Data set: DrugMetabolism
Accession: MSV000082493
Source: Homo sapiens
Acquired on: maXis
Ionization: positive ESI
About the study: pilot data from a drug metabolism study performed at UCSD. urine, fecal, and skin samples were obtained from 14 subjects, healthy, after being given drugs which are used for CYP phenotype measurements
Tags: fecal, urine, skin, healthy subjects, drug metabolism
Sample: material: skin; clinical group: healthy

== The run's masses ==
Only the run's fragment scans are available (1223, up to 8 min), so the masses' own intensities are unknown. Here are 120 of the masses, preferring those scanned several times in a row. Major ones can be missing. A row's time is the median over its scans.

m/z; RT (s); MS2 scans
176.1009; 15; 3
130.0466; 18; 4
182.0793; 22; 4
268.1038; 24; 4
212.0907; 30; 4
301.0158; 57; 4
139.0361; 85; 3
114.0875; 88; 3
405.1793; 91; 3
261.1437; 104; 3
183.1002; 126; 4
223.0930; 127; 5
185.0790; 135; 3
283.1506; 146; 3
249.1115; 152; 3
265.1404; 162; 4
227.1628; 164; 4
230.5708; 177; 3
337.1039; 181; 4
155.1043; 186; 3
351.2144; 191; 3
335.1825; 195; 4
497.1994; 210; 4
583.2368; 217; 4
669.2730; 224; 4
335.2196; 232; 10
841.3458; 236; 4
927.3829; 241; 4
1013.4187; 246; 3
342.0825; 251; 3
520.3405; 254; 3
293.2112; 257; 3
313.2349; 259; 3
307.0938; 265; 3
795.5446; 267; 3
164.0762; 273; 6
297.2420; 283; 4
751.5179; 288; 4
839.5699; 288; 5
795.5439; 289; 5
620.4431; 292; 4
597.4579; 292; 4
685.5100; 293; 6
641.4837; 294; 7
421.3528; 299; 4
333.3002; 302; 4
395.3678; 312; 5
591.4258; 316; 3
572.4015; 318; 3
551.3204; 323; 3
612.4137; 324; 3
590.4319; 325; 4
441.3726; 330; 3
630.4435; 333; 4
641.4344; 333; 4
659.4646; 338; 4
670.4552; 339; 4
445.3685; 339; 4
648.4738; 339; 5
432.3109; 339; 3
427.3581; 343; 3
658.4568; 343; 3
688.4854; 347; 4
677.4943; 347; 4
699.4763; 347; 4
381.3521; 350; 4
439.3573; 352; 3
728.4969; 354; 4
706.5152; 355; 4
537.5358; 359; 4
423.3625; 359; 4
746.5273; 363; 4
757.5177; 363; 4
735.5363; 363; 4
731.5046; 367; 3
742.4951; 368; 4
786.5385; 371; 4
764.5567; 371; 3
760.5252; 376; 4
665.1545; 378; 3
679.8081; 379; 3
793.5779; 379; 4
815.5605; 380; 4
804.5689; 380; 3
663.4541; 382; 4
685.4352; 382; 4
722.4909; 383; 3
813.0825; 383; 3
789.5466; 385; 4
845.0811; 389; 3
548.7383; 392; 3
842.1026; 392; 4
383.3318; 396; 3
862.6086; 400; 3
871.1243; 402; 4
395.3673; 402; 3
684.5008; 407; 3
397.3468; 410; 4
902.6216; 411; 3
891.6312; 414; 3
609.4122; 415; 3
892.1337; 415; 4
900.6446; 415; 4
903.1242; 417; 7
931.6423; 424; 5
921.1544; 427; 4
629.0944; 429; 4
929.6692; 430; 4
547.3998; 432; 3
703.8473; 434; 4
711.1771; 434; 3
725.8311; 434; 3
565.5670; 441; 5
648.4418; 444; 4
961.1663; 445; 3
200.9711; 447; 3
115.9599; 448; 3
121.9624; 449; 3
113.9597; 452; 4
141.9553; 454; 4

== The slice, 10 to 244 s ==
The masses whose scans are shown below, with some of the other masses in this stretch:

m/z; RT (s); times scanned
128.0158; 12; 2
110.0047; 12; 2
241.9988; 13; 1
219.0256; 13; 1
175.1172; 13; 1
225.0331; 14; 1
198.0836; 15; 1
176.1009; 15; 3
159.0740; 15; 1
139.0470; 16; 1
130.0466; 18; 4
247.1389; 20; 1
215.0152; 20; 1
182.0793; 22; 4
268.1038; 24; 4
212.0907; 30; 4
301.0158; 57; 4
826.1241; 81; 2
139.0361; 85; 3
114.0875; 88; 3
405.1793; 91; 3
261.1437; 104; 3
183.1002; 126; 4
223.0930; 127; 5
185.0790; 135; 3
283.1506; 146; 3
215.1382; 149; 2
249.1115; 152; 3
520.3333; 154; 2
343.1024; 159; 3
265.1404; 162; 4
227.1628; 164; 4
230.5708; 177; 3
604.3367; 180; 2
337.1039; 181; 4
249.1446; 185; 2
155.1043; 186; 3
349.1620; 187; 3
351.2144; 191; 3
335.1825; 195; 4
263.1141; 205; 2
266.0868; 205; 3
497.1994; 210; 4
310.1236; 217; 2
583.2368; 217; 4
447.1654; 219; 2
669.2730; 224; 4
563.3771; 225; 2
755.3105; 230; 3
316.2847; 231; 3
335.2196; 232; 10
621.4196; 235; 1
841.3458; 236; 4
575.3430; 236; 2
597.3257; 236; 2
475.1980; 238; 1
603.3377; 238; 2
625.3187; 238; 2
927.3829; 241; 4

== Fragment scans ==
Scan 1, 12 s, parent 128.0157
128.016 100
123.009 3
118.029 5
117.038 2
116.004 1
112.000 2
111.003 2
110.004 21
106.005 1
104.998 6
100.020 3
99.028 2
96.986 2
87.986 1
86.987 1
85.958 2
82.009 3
Tentatively Pyrithione, On1ccccc1=S (C5H5NOS, [M+H]+).
Peak assignments:
- m/z 87.986 C2H2NOS+ loss of C3H4
- m/z 100.020 C4H6NS+ loss of CO
- m/z 110.004 C5H4NS+ loss of H2O
- m/z 128.016 C5H6NOS+ (precursor)
Structure candidates for C5H5NOS [M+H]+, most likely first:
- Pyrithione, On1ccccc1=S (64%)
- none of these (36%)

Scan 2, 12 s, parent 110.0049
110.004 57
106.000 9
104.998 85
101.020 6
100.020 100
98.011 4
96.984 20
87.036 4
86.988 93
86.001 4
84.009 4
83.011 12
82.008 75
Appears at about the same time as scan 1, and the two masses fit one molecule, C5H5NOS, as [M+H]+ there and [M+H-H2O]+ here. The ion is then C5H4NS+.

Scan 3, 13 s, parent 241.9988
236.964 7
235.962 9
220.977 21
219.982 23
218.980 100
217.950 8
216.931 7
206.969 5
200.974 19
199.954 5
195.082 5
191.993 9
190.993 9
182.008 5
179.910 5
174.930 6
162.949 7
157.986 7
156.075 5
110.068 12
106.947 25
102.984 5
Likely inorganic or metal-containing ion. A better scan would help confirm this.

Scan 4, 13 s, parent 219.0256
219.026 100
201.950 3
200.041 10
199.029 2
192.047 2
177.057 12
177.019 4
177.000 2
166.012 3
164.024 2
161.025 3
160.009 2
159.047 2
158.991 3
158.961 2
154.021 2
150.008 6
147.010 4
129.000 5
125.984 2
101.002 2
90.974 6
Likely inorganic or metal-containing ion. A better scan would help confirm this.

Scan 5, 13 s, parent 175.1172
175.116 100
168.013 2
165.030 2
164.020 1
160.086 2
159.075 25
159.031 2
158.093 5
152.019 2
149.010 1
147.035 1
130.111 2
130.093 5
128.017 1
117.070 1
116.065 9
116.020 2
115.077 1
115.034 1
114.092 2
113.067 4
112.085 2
Ion formula C6H15N4O2+; adduct and structure open.

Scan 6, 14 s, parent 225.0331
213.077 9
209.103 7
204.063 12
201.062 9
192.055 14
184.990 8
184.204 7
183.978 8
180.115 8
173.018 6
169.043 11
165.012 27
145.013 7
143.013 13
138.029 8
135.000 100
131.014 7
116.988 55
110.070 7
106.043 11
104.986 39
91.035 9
Losses from the precursor: C2H4O2 to 165.012. Tentative formulas, best first: C9H9N2O3S+ 0.54. Top candidate: [M+H]+ of C9H8N2O3S. If C9H9N2O3S+: assigned ions: 169.043 C7H9N2OS+, 165.012 C7H5N2OS+, 131.014 C5H7O2S+. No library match.

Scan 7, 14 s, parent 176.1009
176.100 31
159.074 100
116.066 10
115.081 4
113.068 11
Tentative composition C6H14N3O3+. A better scan would help confirm this.

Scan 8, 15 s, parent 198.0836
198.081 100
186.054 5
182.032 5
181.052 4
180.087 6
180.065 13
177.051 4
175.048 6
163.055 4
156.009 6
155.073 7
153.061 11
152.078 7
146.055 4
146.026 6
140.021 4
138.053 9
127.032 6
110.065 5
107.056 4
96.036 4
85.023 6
Losses from the precursor: CH3NO to 153.061, CH2O2 to 152.078. Formula: undetermined. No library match.

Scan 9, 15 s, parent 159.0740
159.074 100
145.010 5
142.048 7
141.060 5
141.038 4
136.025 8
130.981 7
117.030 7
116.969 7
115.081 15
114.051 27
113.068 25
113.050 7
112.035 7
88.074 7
Losses from the precursor: NH3 to 142.048, CH3NO to 114.051, CH2O2 to 113.068. Fragments with one fitting formula: 88.074 C4H10NO+. Formula: undetermined. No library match.

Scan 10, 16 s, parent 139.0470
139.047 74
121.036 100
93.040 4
Tentative composition C4H8N2NaO2+.
Peak assignments:
- m/z 121.036 C4H6N2NaO+ loss of H2O
- m/z 139.047 C4H8N2NaO2+ (precursor)

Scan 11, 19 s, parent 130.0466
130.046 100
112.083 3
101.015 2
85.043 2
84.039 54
Ion formula C3H9NNaO3+; adduct and structure open. A better scan would help confirm this.

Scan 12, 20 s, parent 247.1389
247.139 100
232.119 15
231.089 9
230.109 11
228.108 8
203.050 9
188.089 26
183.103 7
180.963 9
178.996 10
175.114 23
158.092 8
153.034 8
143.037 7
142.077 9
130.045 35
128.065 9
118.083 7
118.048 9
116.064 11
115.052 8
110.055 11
Tentative composition C9H19N4O4+. A better scan would help confirm this.

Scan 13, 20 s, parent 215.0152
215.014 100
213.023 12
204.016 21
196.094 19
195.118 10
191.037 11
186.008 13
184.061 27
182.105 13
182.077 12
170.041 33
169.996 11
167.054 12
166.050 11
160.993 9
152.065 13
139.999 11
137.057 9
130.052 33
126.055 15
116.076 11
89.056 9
Ion formula C6H8NaO7+; adduct and structure open. This ion alone may not settle the call.

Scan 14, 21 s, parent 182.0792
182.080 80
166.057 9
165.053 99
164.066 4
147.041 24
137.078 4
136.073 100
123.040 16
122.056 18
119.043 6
Tentative composition C9H12NO3+. A better scan would help confirm this.

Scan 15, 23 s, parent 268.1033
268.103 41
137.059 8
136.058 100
[M+H]+ of C10H13N5O4, probably Adenosine, Nc1ncnc2c1ncn2C1OC(CO)C(O)C1O.
Structure candidates for C10H13N5O4 [M+H]+, most likely first:
- Adenosine, Nc1ncnc2c1ncn2C1OC(CO)C(O)C1O (77%)
- none of these (23%)

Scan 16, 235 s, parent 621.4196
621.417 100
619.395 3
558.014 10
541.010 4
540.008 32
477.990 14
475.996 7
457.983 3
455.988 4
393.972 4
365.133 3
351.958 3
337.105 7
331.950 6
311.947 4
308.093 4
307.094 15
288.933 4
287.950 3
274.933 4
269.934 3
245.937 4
Tentative composition C30H62NaO11+. This ion alone may not settle the call.

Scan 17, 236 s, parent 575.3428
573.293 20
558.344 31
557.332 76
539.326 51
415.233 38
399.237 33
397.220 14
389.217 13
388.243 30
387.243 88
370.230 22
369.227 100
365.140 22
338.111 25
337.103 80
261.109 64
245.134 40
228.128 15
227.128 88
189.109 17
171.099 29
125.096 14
Tentative composition C29H51O11+.
Peak assignments:
- m/z 125.096 C8H13O+
- m/z 227.128 C12H19O4+
- m/z 245.134 C19H17+
- m/z 261.109 C15H17O4+
- m/z 365.140 C15H25O10+
- m/z 369.227 C20H33O6+
- m/z 389.217 C19H33O8+ loss of C10H18O3
- m/z 397.220 C21H33O7+ loss of C8H18O4
- m/z 399.237 C21H35O7+ loss of C8H16O4
- m/z 415.233 C21H35O8+ loss of C8H16O3
- m/z 557.332 C29H49O10+ loss of H2O

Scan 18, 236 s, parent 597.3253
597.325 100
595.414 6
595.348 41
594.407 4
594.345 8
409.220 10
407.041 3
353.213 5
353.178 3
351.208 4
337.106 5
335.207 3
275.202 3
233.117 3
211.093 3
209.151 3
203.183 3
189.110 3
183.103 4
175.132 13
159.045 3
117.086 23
Ion formula C29H50NaO11+; adduct and structure open. A better scan would help confirm this.

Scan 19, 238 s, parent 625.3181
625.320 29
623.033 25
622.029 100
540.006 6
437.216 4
Tentative composition C30H50NaO12+. This ion alone may not settle the call. Much of the strong signal is not assigned to this ion.

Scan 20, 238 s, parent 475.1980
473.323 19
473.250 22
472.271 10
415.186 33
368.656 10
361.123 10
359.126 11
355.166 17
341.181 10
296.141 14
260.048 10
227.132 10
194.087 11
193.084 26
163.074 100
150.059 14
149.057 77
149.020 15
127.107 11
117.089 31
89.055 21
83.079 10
Tentative composition C25H31O9+. A better scan would help confirm this.

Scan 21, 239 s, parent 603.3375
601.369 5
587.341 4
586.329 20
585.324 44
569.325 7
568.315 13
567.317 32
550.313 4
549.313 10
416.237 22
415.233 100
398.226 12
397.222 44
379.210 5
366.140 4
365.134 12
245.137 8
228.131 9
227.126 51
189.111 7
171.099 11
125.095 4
Tentative composition C30H51O12+.
Peak assignments:
- m/z 189.111 C9H17O4+
- m/z 227.126 C12H19O4+
- m/z 245.137 C12H21O5+
- m/z 379.210 C21H31O6+
- m/z 397.222 C21H33O7+
- m/z 415.233 C21H35O8+ loss of C9H16O4
- m/z 567.317 C30H47O10+ loss of 2 H2O
- m/z 585.324 C30H49O11+ loss of H2O

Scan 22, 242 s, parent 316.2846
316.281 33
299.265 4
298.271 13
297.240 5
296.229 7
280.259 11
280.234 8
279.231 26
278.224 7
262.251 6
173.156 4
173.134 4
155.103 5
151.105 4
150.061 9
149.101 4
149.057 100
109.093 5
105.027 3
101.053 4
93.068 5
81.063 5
Tentative composition C18H38NO3+. Much of the strong signal is not assigned to this ion.

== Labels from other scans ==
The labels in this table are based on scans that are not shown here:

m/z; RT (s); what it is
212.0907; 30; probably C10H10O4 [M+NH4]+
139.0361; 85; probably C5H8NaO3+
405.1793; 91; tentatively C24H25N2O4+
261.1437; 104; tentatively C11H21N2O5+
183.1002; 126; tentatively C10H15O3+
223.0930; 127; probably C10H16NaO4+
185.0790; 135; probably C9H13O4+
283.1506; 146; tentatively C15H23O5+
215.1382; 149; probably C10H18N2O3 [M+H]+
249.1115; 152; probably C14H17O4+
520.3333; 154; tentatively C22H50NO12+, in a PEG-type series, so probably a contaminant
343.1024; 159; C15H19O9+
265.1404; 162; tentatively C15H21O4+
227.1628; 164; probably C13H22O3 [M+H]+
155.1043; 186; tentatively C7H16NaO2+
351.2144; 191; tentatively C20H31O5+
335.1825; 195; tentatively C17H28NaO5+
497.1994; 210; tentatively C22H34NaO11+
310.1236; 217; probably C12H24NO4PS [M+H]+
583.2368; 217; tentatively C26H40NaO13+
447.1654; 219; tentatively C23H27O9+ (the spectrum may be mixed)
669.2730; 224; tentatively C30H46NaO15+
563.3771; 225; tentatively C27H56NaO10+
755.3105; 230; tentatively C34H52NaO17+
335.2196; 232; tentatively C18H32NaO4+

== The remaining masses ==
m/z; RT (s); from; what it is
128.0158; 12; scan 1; tentatively Pyrithione, C5H5NOS [M+H]+
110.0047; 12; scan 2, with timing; probably [M+H-H2O]+ of the molecule that gives 128.0158 (tentatively Pyrithione)
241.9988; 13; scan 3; probably an inorganic or metal-containing ion
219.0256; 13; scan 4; probably an inorganic or metal-containing ion
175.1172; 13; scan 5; probably C6H15N4O2+
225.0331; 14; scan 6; not assigned
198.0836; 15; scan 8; not assigned
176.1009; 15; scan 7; tentatively C6H14N3O3+
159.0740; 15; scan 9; not assigned
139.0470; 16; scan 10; tentatively C4H8N2NaO2+
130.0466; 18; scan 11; probably C3H9NNaO3+
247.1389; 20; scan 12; tentatively C9H19N4O4+
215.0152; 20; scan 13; probably C6H8NaO7+
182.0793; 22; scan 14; tentatively C9H12NO3+
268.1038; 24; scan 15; likely Adenosine, C10H13N5O4 [M+H]+
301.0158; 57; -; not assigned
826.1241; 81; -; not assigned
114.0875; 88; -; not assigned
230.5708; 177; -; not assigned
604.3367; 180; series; likely a PEG-type polymer or detergent, in a series 44.026 Da apart in neutral mass
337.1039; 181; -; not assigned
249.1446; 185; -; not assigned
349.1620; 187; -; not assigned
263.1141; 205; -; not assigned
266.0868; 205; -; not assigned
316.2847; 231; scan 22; tentatively C18H38NO3+ (the spectrum may be mixed)
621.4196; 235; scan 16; tentatively C30H62NaO11+
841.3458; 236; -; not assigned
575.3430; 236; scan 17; tentatively C29H51O11+
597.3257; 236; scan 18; probably C29H50NaO11+
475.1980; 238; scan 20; tentatively C25H31O9+
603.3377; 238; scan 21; tentatively C30H51O12+
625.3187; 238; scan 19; tentatively C30H50NaO12+ (the spectrum may be mixed)
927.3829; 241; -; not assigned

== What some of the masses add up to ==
- At 12 s, 2 masses probably come from one molecule, tentatively Pyrithione (C5H5NOS): 128.0158 [M+H]+ and 110.0047 [M+H-H2O]+.